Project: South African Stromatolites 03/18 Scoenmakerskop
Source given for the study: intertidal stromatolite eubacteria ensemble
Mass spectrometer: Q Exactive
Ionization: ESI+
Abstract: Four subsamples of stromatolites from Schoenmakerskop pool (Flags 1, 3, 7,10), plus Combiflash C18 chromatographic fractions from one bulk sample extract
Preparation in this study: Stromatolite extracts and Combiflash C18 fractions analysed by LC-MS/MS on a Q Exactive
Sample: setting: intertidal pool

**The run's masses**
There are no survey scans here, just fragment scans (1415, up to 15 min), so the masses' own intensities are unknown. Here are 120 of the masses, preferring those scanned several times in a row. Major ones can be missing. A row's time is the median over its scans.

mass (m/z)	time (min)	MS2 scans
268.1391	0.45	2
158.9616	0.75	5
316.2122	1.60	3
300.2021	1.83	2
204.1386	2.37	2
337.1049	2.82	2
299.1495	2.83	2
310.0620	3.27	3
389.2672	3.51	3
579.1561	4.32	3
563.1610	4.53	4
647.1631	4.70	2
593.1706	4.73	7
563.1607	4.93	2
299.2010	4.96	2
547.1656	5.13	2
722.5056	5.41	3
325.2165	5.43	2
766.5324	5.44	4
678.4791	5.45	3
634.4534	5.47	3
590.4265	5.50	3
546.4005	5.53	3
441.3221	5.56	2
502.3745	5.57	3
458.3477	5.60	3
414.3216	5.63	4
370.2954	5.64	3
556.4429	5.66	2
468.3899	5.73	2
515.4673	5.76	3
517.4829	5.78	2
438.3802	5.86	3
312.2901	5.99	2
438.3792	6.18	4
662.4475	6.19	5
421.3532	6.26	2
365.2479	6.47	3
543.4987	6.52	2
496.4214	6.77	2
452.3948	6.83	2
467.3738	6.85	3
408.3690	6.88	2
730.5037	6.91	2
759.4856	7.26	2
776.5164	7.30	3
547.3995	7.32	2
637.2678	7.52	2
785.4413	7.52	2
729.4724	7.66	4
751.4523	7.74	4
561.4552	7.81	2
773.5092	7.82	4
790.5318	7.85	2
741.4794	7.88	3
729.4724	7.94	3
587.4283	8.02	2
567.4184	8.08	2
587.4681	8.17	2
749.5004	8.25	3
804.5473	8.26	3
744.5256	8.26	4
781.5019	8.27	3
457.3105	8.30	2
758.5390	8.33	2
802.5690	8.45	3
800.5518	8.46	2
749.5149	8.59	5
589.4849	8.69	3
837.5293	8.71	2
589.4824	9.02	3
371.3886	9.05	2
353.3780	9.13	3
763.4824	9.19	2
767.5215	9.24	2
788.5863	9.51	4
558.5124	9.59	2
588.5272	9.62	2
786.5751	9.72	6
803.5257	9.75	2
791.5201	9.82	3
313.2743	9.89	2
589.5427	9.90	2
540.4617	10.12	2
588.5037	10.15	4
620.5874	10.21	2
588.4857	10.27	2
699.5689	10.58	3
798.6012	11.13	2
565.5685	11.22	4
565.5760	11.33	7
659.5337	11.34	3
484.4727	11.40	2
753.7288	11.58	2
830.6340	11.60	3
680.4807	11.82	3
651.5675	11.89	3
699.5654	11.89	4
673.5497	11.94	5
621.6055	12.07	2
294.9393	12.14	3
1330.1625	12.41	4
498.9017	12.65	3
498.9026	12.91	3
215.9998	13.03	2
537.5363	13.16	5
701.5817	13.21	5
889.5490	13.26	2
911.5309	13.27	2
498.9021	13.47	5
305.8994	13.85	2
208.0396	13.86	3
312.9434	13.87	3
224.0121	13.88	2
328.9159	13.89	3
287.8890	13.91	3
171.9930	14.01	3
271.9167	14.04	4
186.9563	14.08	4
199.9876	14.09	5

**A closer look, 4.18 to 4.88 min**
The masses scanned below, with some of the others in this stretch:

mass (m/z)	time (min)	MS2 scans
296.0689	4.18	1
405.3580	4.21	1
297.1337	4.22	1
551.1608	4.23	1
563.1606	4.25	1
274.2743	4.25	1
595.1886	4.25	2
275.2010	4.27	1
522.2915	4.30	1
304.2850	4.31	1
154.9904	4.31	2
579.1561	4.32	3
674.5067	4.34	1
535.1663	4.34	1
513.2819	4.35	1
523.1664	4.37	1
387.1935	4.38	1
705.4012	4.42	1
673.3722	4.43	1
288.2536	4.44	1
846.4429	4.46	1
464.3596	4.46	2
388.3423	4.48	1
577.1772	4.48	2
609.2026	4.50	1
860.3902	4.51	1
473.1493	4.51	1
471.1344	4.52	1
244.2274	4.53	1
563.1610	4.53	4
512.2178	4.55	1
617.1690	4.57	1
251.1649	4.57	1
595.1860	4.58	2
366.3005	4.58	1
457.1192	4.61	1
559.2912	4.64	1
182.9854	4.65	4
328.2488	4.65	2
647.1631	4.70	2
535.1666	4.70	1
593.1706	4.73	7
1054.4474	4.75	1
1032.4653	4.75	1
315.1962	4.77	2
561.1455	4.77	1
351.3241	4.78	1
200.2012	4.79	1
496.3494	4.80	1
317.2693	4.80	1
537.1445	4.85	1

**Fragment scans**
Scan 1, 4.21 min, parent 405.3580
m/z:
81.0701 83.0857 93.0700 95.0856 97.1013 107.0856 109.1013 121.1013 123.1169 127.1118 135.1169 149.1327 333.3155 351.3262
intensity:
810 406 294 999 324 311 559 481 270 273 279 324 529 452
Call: Neutral losses: 3 H2O to 351.3262. Ranked ion formulas (unconfirmed): C23H49O5+ 0.84. The first would be C23H48O5 as [M+H]+. Under C23H49O5+: peaks explained: 351.3262 C23H43O2+, 333.3155 C23H41O+, 149.1327 C11H17+, 135.1169 C10H15+, 127.1118 C8H15O+, 123.1169 C9H15+, 121.1013 C9H13+, 109.1013 C8H13+, 107.0856 C8H11+, 97.1013 C7H13+, 95.0856 C7H11+, 93.0700 C7H9+, 83.0857 C6H11+, 81.0701 C6H9+. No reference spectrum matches.

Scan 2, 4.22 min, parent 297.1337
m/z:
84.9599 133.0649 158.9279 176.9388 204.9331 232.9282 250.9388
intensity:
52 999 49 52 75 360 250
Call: Ion C15H21O6+, likely [M+H]+ of C15H20O6; structure open. Estimated probability 0.85.
Peak assignments:
  133.0649 C9H9O+

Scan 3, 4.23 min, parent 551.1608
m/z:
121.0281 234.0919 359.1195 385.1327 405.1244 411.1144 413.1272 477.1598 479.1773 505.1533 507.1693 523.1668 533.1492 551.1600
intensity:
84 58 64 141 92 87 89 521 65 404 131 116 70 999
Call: Ion C25H21F2N8O5+; neutral C25H20F2N8O5, RDBE 19; structure open.
Peak assignments:
  551.1600 C25H21F2N8O5+ precursor
  533.1492 C25H19F2N8O4+ (loss of H2O)
  523.1668 C24H21F2N8O4+ (loss of CO)
  507.1693 C24H21F2N8O3+ (loss of CO2)
  505.1533 C24H19F2N8O3+ (loss of CH2O2)
  479.1773 C23H21F2N8O2+ (loss of C2O3)
  477.1598 C23H19F2N8O2+ (loss of C2H2O3)
  121.0281 C7H5O2+

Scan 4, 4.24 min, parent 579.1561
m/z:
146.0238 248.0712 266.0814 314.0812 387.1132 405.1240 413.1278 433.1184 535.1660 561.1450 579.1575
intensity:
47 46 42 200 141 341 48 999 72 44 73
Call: Ion formula probably C36H23N2O6+. Estimated probability 0.73.
Peak assignments:
  579.1575 C36H23N2O6+ precursor
  561.1450 C36H21N2O5+ (loss of H2O)
  535.1660 C35H23N2O4+ (loss of CO2)
  433.1184 C27H17N2O4+
  413.1278 C28H17N2O2+
  405.1240 C26H17N2O3+
  387.1132 C26H15N2O2+
  314.0812 C20H12NO3+
  266.0814 C16H12NO3+
  248.0712 C16H10NO2+

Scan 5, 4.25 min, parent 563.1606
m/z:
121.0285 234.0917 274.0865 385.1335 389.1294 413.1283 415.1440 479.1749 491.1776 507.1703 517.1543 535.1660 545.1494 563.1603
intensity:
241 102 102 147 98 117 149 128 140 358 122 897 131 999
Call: Ion formula probably C36H23N2O5+. Estimated probability 0.62.
Peak assignments:
  563.1603 C36H23N2O5+ precursor
  545.1494 C36H21N2O4+ (loss of H2O)
  535.1660 C35H23N2O4+ (loss of CO)
  517.1543 C35H21N2O3+ (loss of CH2O2)
  507.1703 C34H23N2O3+ (loss of C2O2)
  491.1776 C34H23N2O2+ (loss of C2O3)
  479.1749 C33H23N2O2+ (loss of C3O3)
  415.1440 C28H19N2O2+
  413.1283 C28H17N2O2+
  389.1294 C26H17N2O2+
  385.1335 C27H17N2O+
  274.0865 C18H12NO2+
  234.0917 C16H12NO+
  121.0285 C7H5O2+

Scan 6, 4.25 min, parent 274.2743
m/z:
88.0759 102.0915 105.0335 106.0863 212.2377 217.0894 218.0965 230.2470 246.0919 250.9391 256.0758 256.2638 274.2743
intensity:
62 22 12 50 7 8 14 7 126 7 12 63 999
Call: Ion C16H36NO2+, likely [M+H]+ of C16H35NO2; structure open. Estimated probability 0.90.
Peak assignments:
  274.2743 C16H36NO2+ precursor
  256.2638 C16H34NO+ (loss of H2O)
  212.2377 C14H30N+ (loss of C2H6O2)
  106.0863 C4H12NO2+
  102.0915 C5H12NO+
  88.0759 C4H10NO+
Ranked candidates:
  Lauryldiethanolamine, CCCCCCCCCCCCN(CCO)CCO as [M+H]+ (43%)
  Palmitic acid, CCCCCCCCCCCCCCCC(=O)O as [M+NH4]+ (13%)
  something else (44%)

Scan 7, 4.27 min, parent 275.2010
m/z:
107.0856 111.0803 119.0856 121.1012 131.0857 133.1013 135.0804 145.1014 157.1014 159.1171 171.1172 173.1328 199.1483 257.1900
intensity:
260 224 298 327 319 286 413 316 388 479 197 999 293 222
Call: The ion is C18H27O2+. Estimated probability 1.00. Likely class: Prenol lipids.
Peak assignments:
  257.1900 C18H25O+ (loss of H2O)
  199.1483 C15H19+ (loss of C3H8O2)
  173.1328 C13H17+
  171.1172 C13H15+
  159.1171 C12H15+
  157.1014 C12H13+
  145.1014 C11H13+
  135.0804 C9H11O+
  133.1013 C10H13+
  131.0857 C10H11+
  121.1012 C9H13+
  119.0856 C9H11+
  111.0803 C7H11O+
  107.0856 C8H11+

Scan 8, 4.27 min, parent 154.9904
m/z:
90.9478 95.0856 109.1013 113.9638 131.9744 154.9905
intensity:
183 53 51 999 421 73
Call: Probably not a sample metabolite as such: iron adduct ion, FeC4H7N2O+. Estimated probability 0.92.

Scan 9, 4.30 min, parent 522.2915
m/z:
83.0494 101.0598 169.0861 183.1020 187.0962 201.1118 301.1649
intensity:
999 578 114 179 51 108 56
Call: Ion C24H44NO11+, likely [M+NH4]+ of C24H40O11; structure open. Estimated probability 0.99. Likely class: Carboxylic acids and derivatives.
Peak assignments:
  301.1649 C15H25O6+
  201.1118 C10H17O4+
  187.0962 C9H15O4+
  183.1020 C10H15O3+
  169.0861 C9H13O3+
  101.0598 C5H9O2+
  83.0494 C5H7O+

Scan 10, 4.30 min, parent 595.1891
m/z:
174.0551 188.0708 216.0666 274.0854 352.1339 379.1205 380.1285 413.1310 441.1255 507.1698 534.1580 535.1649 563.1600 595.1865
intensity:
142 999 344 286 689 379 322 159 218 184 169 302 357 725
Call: Ion C37H27N2O6+, likely [M+H]+ of C37H26N2O6; structure open. Estimated probability 0.79.
Peak assignments:
  595.1865 C37H27N2O6+ precursor
  563.1600 C36H23N2O5+ (loss of CH4O)
  535.1649 C35H23N2O4+ (loss of C2H4O2)
  534.1580 C35H22N2O4+•
  507.1698 C34H23N2O3+ (loss of C3H4O3)
  441.1255 C29H17N2O3+
  380.1285 C25H18NO3+
  379.1205 C25H17NO3+•
  352.1339 C24H18NO2+
  216.0666 C12H10NO3+
  188.0708 C11H10NO2+
  174.0551 C10H8NO2+

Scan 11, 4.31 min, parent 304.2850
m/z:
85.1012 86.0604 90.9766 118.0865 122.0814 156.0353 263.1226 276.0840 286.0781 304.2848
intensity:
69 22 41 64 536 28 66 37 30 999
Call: [M+H]+ of C17H37NO3; a weak lead is N,N-bis(2-hydroxyethyl)tridecan-1-amine oxide, CCCCCCCCCCCCC[N+]([O-])(CCO)CCO or something close to it. Estimated probability 0.66.
Peak assignments:
  304.2848 C17H38NO3+ precursor
  122.0814 C4H12NO3+
  118.0865 C5H12NO2+
  86.0604 C4H8NO+
  85.1012 C6H13+

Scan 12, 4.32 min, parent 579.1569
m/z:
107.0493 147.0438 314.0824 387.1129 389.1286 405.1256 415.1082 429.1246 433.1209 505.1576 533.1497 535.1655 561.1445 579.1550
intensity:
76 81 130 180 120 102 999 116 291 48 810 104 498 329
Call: Ion formula probably C36H23N2O6+. Estimated probability 0.65.
Peak assignments:
  579.1550 C36H23N2O6+ precursor
  561.1445 C36H21N2O5+ (loss of H2O)
  535.1655 C35H23N2O4+ (loss of CO2)
  533.1497 C35H21N2O4+ (loss of CH2O2)
  429.1246 C28H17N2O3+
  415.1082 C27H15N2O3+
  389.1286 C26H17N2O2+
  387.1129 C26H15N2O2+
  314.0824 C20H12NO3+
  147.0438 C9H7O2+
  107.0493 C7H7O+

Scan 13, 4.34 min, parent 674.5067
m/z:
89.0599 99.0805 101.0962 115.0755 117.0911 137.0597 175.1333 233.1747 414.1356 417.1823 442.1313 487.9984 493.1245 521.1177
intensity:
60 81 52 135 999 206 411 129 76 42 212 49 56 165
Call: [M+NH4]+ of C33H68O12; best candidate, uncertain: PPG (11), CC(O)COC(C)COC(C)COC(C)COC(C)COC(C)COC(C)COC(C)COC(C)COC(C)COC(C)CO. Estimated probability 0.67. Likely class: Organooxygen compounds.
Peak assignments:
  233.1747 C12H25O4+
  175.1333 C9H19O3+
  137.0597 C8H9O2+
  117.0911 C6H13O2+
  115.0755 C6H11O2+
  101.0962 C6H13O+
  99.0805 C6H11O+
  89.0599 C4H9O2+
Ranked candidates for C33H68O12 [M+NH4]+:
  PPG (11), CC(O)COC(C)COC(C)COC(C)COC(C)COC(C)COC(C)COC(C)COC(C)COC(C)COC(C)CO (67%)
  something else (33%)

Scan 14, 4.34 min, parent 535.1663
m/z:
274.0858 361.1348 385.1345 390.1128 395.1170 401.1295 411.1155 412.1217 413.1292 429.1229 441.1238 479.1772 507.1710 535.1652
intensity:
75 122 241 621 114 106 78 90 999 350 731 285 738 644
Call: Ion C35H23N2O4+, likely [M+H]+ of C35H22N2O4; structure open. Estimated probability 0.94.
Peak assignments:
  535.1652 C35H23N2O4+ precursor
  507.1710 C34H23N2O3+ (loss of CO)
  479.1772 C33H23N2O2+ (loss of C2O2)
  441.1238 C29H17N2O3+ (loss of C6H6O)
  429.1229 C28H17N2O3+
  413.1292 C28H17N2O2+
  401.1295 C27H17N2O2+
  395.1170 C28H15N2O+
  390.1128 C26H16NO3+
  385.1345 C27H17N2O+
  361.1348 C25H17N2O+
  274.0858 C18H12NO2+
Ranked candidates for C35H22N2O4 [M+H]+:
  O=C1C(=Cc2ccc(O)cc2)c2[nH]c3ccccc3c2C1=C1C(=O)C(c2ccc(O)cc2)c2[nH]c3ccccc3c21 (in silico) (14%)
  something else (86%)

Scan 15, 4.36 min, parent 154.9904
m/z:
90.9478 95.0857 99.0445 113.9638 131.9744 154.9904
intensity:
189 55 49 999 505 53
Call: Probably not a sample metabolite as such: iron adduct ion, FeC4H7N2O+. Estimated probability 0.92.

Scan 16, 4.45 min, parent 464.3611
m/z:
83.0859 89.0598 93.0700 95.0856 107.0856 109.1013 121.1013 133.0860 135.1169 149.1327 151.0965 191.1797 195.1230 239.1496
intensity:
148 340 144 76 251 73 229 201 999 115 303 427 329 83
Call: Low-mass fragments fit 151.0965 C6H15O4+, 149.1327 C11H17+, 135.1169 C10H15+, 133.0860 C6H13O3+, 121.1013 C9H13+, 109.1013 C8H13+, 107.0856 C8H11+, 95.0856 C7H11+, 93.0700 C7H9+, 89.0598 C4H9O2+, 83.0859 C6H11+. Often a marker: 133.0860 (polyethylene glycol unit), 89.0598 (polyethylene glycol unit); isomers are possible. Formula: undetermined. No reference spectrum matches.

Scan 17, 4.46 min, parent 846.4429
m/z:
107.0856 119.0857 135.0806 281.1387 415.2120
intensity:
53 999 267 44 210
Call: Low-mass fragments fit 135.0806 C9H11O+, 119.0857 C9H11+, 107.0856 C8H11+. Formula: undetermined. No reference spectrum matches.

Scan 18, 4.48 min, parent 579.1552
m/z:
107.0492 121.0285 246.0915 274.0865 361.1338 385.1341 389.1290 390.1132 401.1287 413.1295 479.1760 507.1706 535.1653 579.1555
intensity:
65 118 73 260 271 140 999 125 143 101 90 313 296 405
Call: Ion formula probably C36H23N2O6+. Estimated probability 0.83.
Peak assignments:
  579.1555 C36H23N2O6+ precursor
  535.1653 C35H23N2O4+ (loss of CO2)
  507.1706 C34H23N2O3+ (loss of C2O3)
  479.1760 C33H23N2O2+ (loss of C3O4)
  413.1295 C28H17N2O2+
  401.1287 C27H17N2O2+
  390.1132 C26H16NO3+
  389.1290 C26H17N2O2+
  385.1341 C27H17N2O+
  361.1338 C25H17N2O+
  274.0865 C18H12NO2+
  246.0915 C17H12NO+
  121.0285 C7H5O2+
  107.0492 C7H7O+

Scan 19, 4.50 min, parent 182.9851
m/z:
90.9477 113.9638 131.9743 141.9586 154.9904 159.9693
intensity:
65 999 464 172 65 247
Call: Reads as inorganic or metal-containing ion. Estimated probability 0.80.

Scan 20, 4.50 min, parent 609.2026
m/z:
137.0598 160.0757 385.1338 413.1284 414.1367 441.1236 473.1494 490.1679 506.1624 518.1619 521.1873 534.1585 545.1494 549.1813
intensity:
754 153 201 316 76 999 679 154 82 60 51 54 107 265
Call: [M+H]+ of C38H28N2O6; a weak lead is COC(c1ccc(O)cc1)C1(OC)C(=O)C(=C2C(=O)C(=Cc3ccc(O)cc3)c3[nH]c4ccccc4c32)c2c1[nH]c1ccccc21 or something close to it. Estimated probability 0.51.
Peak assignments:
  549.1813 C36H25N2O4+ (loss of C2H4O2)
  545.1494 C36H21N2O4+
  521.1873 C35H25N2O3+ (loss of C3H4O3)
  518.1619 C32H24NO6+ (loss of C6H5N)
  490.1679 C34H22N2O2+•
  473.1494 C30H21N2O4+
  441.1236 C29H17N2O3+
  413.1284 C28H17N2O2+
  385.1338 C27H17N2O+
  160.0757 C10H10NO+
  137.0598 C8H9O2+
Ranked candidates for C38H28N2O6 [M+H]+:
  COC(c1ccc(O)cc1)C1(OC)C(=O)C(=C2C(=O)C(=Cc3ccc(O)cc3)c3[nH]c4ccccc4c32)c2c1[nH]c1ccccc21 (41%)
  something else (59%)

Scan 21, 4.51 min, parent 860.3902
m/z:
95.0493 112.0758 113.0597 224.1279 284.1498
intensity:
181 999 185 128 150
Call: Low-mass fragments fit 113.0597 C6H9O2+, 112.0758 C6H10NO+, 95.0493 C6H7O+. Formula: undetermined. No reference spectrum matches.

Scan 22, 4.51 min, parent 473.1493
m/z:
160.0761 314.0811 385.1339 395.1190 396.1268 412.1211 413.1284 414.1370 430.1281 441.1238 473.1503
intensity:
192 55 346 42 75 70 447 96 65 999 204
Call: Neutral losses: CH4O to 441.1238, C2H4O2 to 413.1284. Ranked ion formulas (unconfirmed): C22H25N4O6S+ 0.34. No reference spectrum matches.

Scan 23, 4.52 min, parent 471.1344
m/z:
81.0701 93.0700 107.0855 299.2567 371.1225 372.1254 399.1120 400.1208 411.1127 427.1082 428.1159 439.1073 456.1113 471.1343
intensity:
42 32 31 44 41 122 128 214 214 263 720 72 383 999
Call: Neutral losses: CH4O to 439.1073, C2H4O2 to 411.1127. Ranked ion formulas (unconfirmed): C30H19N2O4+ 0.69. The first would be C30H18N2O4 as [M+H]+. Under C30H19N2O4+: fragments: 439.1073 C29H15N2O3+, 427.1082 C28H15N2O3+, 411.1127 C28H15N2O2+, 399.1120 C27H15N2O2+. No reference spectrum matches.

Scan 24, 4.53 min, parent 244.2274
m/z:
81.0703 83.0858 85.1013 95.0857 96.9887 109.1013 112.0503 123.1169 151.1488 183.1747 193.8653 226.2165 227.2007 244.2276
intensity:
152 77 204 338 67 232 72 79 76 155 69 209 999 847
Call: [M+H]+ of C14H29NO2; a weak lead is N-lauroylethanolamine, CCCCCCCCCCCC(=O)NCCO or something close to it. Estimated probability 0.51. Likely class: Organonitrogen compounds.
Peak assignments:
  244.2276 C14H30NO2+ precursor
  227.2007 C14H27O2+ (loss of NH3)
  226.2165 C14H28NO+ (loss of H2O)
  183.1747 C12H23O+ (loss of C2H7NO)
  151.1488 C11H19+
  123.1169 C9H15+
  109.1013 C8H13+
  95.0857 C7H11+
  85.1013 C6H13+
  83.0858 C6H11+
  81.0703 C6H9+

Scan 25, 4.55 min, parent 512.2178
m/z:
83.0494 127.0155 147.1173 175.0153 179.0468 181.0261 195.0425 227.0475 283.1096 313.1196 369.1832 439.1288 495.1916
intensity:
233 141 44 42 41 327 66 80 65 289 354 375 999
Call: Neutral losses: NH3 to 495.1916. Ranked ion formulas (unconfirmed): C21H40NO9P2+ 0.82. Under C21H40NO9P2+: fragment formulas: 495.1916 C21H37O9P2+, 439.1288 C17H29O9P2+, 369.1832 C19H30O5P+, 313.1196 C15H22O5P+, 283.1096 C14H20O4P+, 227.0475 C10H12O4P+, 195.0425 C6H12O5P+, 181.0261 C5H10O5P+, 179.0468 C6H12O4P+, 175.0153 C6H8O4P+, 147.1173 C11H15+, 127.0155 C2H8O4P+, 83.0494 C5H7O+. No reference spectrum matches.

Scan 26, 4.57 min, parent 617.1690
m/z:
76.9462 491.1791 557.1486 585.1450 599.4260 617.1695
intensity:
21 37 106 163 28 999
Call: Ion C37H26N2NaO6+, likely [M+Na]+ of C37H26N2O6; structure open. Another ion of the same compound would help confirm this. Estimated probability 0.86.
Peak assignments:
  617.1695 C37H26N2NaO6+ precursor
  585.1450 C36H22N2NaO5+ (loss of CH4O)
  557.1486 C35H22N2NaO4+ (loss of C2H4O2)

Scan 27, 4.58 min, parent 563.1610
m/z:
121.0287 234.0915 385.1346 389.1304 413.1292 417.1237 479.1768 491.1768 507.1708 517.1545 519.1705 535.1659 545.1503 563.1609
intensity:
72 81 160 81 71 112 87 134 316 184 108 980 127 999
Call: Ion formula probably C36H23N2O5+. Estimated probability 0.62.
Peak assignments:
  563.1609 C36H23N2O5+ precursor
  545.1503 C36H21N2O4+ (loss of H2O)
  535.1659 C35H23N2O4+ (loss of CO)
  519.1705 C35H23N2O3+ (loss of CO2)
  517.1545 C35H21N2O3+ (loss of CH2O2)
  507.1708 C34H23N2O3+ (loss of C2O2)
  491.1768 C34H23N2O2+ (loss of C2O3)
  479.1768 C33H23N2O2+ (loss of C3O3)
  417.1237 C27H17N2O3+
  413.1292 C28H17N2O2+
  389.1304 C26H17N2O2+
  385.1346 C27H17N2O+
  234.0915 C16H12NO+
  121.0287 C7H5O2+

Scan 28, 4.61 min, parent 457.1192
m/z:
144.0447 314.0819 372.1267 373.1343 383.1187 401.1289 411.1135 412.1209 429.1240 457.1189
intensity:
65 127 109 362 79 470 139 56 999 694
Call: Ion C29H17N2O4+, likely [M+H]+ of C29H16N2O4; structure open. Estimated probability 0.81.
Peak assignments:
  457.1189 C29H17N2O4+ precursor
  429.1240 C28H17N2O3+ (loss of CO)
  411.1135 C28H15N2O2+ (loss of CH2O2)
  401.1289 C27H17N2O2+ (loss of C2O2)
  383.1187 C27H15N2O+ (loss of C2H2O3)
  373.1343 C26H17N2O+ (loss of C3O3)
  372.1267 C26H16N2O+•
  314.0819 C20H12NO3+
  144.0447 C9H6NO+

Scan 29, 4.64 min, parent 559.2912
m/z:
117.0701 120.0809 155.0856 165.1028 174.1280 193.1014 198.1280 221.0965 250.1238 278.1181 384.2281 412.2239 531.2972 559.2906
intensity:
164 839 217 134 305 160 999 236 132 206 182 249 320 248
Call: Ion formula probably C32H39N4O5+. Another ion of the same compound would help confirm this. Estimated probability 0.54.
Peak assignments:
  559.2906 C32H39N4O5+ precursor
  531.2972 C31H39N4O4+ (loss of CO)
  412.2239 C23H30N3O4+
  384.2281 C22H30N3O3+
  278.1181 C18H16NO2+
  250.1238 C17H16NO+
  221.0965 C16H13O+
  198.1280 C14H16N+
  193.1014 C15H13+
  174.1280 C12H16N+
  165.1028 C9H13N2O+
  155.0856 C12H11+
  120.0809 C8H10N+
  117.0701 C9H9+

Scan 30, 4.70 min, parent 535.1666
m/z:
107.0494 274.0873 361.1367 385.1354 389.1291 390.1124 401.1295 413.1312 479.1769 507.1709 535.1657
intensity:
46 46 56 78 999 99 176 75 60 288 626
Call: Ion C35H23N2O4+, likely [M+H]+ of C35H22N2O4; structure open. A better scan would help confirm this. Estimated probability 0.72.
Peak assignments:
  535.1657 C35H23N2O4+ precursor
  507.1709 C34H23N2O3+ (loss of CO)
  479.1769 C33H23N2O2+ (loss of C2O2)
  401.1295 C27H17N2O2+
  390.1124 C26H16NO3+
  389.1291 C26H17N2O2+
  385.1354 C27H17N2O+
  274.0873 C18H12NO2+
  107.0494 C7H7O+
Ranked candidates for C35H22N2O4 [M+H]+:
  O=C1C(=Cc2ccc(O)cc2)c2[nH]c3ccccc3c2C1=C1C(=O)C(c2ccc(O)cc2)c2[nH]c3ccccc3c21 (in silico) (10%)
  something else (90%)

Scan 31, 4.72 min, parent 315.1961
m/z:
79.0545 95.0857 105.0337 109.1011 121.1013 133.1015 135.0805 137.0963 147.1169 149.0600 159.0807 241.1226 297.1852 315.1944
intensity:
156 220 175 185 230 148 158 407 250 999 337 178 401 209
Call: [M+H]+ of C20H26O3; best candidate, uncertain: 4-Oxoretinoic acid, CC(C=CC1=C(C)C(=O)CCC1(C)C)=CC=CC(C)=CC(=O)O. Estimated probability 0.55. Likely class: Prenol lipids.
Peak assignments:
  315.1944 C20H27O3+ precursor
  297.1852 C20H25O2+ (loss of H2O)
  241.1226 C16H17O2+ (loss of C4H10O)
  159.0807 C11H11O+
  149.0600 C9H9O2+
  147.1169 C11H15+
  137.0963 C9H13O+
  135.0805 C9H11O+
  133.1015 C10H13+
  121.1013 C9H13+
  109.1011 C8H13+
  105.0337 C7H5O+
  95.0857 C7H11+
  79.0545 C6H7+
Ranked candidates for C20H26O3 [M+H]+:
  4-Oxoretinoic acid, CC(C=CC1=C(C)C(=O)CCC1(C)C)=CC=CC(C)=CC(=O)O (55%)
  DACP analog of retinoic acid, CC(=O)C1=C(C=CC(C)=CC=CC(C)=CC(=O)O)C(C)(C)CC1 (3%)
  something else (42%)

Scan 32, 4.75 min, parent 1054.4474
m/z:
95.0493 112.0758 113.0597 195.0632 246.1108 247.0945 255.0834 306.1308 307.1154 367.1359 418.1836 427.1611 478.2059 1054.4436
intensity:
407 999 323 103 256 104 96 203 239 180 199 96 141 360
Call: Low-mass fragments fit 113.0597 C6H9O2+, 112.0758 C6H10NO+, 95.0493 C6H7O+. Formula: undetermined. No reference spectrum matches.

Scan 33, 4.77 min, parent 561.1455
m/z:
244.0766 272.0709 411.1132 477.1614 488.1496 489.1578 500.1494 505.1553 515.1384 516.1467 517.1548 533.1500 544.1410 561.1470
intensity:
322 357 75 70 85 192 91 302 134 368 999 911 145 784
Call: Neutral losses: CO to 533.1500, CO2 to 517.1548. Formula: undetermined. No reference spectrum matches.

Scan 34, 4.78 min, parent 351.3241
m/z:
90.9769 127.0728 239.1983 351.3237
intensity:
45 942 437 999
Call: Ion C19H39N6+, likely [M+H]+ of C19H38N6; structure open. Estimated probability 0.84. Likely class: Triazines.
Peak assignments:
  351.3237 C19H39N6+ precursor
  239.1983 C11H23N6+
Ranked candidates for C19H38N6 [M+H]+:
  CC(C)(C)CC(C)(C)Nc1nc(N)nc(NC(C)(C)CC(C)(C)C)n1 (in silico) (16%)
  2-N,4-N-bis(2-ethylhexyl)-1,3,5-triazine-2,4,6-triamine, CCCCC(CC)CNc1nc(N)nc(NCC(CC)CCCC)n1 (3%)
  something else (81%)

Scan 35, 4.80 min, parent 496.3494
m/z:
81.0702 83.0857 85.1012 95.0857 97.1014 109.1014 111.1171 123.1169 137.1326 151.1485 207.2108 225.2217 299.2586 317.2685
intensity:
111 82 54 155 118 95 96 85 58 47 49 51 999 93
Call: Probably MGMG 15:0, C24H46O9, as [M+NH4]+. Estimated probability 0.81.
Peak assignments:
  317.2685 C18H37O4+
  299.2586 C18H35O3+
  225.2217 C15H29O+
  207.2108 C15H27+
  151.1485 C11H19+
  137.1326 C10H17+
  123.1169 C9H15+
  111.1171 C8H15+
  109.1014 C8H13+
  97.1014 C7H13+
  95.0857 C7H11+
  85.1012 C6H13+
  83.0857 C6H11+
  81.0702 C6H9+

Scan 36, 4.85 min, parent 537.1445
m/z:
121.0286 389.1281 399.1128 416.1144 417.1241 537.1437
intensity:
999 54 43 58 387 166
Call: Ranked ion formulas (unconfirmed): C26H25N4O7S+ 0.10. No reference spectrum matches.

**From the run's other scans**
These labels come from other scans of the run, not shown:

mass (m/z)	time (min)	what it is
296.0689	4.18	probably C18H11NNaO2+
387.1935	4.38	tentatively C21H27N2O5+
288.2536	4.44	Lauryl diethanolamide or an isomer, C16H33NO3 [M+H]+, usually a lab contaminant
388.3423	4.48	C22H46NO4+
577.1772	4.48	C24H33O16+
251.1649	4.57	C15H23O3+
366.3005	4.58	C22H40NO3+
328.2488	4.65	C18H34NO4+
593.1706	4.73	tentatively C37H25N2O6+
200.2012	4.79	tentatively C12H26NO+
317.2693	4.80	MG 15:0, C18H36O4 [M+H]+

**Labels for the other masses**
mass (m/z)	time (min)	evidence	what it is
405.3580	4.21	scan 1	unassigned
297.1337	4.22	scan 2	probably C15H20O6 [M+H]+
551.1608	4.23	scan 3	C25H21F2N8O5+
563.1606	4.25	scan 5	tentatively C36H23N2O5+
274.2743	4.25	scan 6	probably C16H35NO2 [M+H]+
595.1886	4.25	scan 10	probably C37H26N2O6 [M+H]+
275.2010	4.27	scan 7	C18H27O2+
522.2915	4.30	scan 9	probably C24H40O11 [M+NH4]+
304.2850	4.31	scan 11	tentatively N,N-bis(2-hydroxyethyl)tridecan-1-amine oxide or an isomer, C17H37NO3 [M+H]+, usually a lab contaminant
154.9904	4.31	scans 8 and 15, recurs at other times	probably an iron adduct ion (perhaps background, or a peak's tail)
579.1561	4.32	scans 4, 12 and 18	tentatively C36H23N2O6+
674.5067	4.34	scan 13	tentatively PPG (11), C33H68O12 [M+NH4]+, usually a lab contaminant
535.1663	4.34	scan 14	probably C35H22N2O4 [M+H]+
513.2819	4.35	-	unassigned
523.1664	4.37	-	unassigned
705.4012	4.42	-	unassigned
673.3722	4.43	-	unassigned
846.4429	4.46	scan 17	unassigned
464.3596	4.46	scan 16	unassigned
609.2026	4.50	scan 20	tentatively COC(c1ccc(O)cc1)C1(OC)C(=O)C(=C2C(=O)C(=Cc3ccc(O)cc3)c3[nH]c4ccccc4c32)c2c1[nH]c1ccccc21 or an isomer, C38H28N2O6 [M+H]+
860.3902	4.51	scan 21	unassigned
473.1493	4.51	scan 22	unassigned
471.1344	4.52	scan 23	unassigned
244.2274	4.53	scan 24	tentatively N-lauroylethanolamine or an isomer, C14H29NO2 [M+H]+
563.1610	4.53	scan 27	tentatively C36H23N2O5+
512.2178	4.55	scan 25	unassigned
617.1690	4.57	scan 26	probably C37H26N2O6 [M+Na]+
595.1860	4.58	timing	probably [M+H]+ of the molecule that gives 617.1690 (C37H26N2O6)
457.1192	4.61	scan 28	probably C29H16N2O4 [M+H]+
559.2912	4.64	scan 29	tentatively C32H39N4O5+
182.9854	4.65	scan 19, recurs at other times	probably an inorganic or metal-containing ion (perhaps background, or a peak's tail)
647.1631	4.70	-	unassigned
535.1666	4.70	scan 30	probably C35H22N2O4 [M+H]+
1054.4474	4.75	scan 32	unassigned
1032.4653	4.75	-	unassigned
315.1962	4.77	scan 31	tentatively 4-Oxoretinoic acid, C20H26O3 [M+H]+
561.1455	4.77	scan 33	unassigned
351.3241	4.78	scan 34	probably C19H38N6 [M+H]+
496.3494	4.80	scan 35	likely MGMG 15:0, C24H46O9 [M+NH4]+
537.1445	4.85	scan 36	unassigned

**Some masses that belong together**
- At 4.57 min, 2 masses probably come from one molecule, C37H26N2O6: 617.1690 [M+Na]+ and 595.1860 [M+H]+.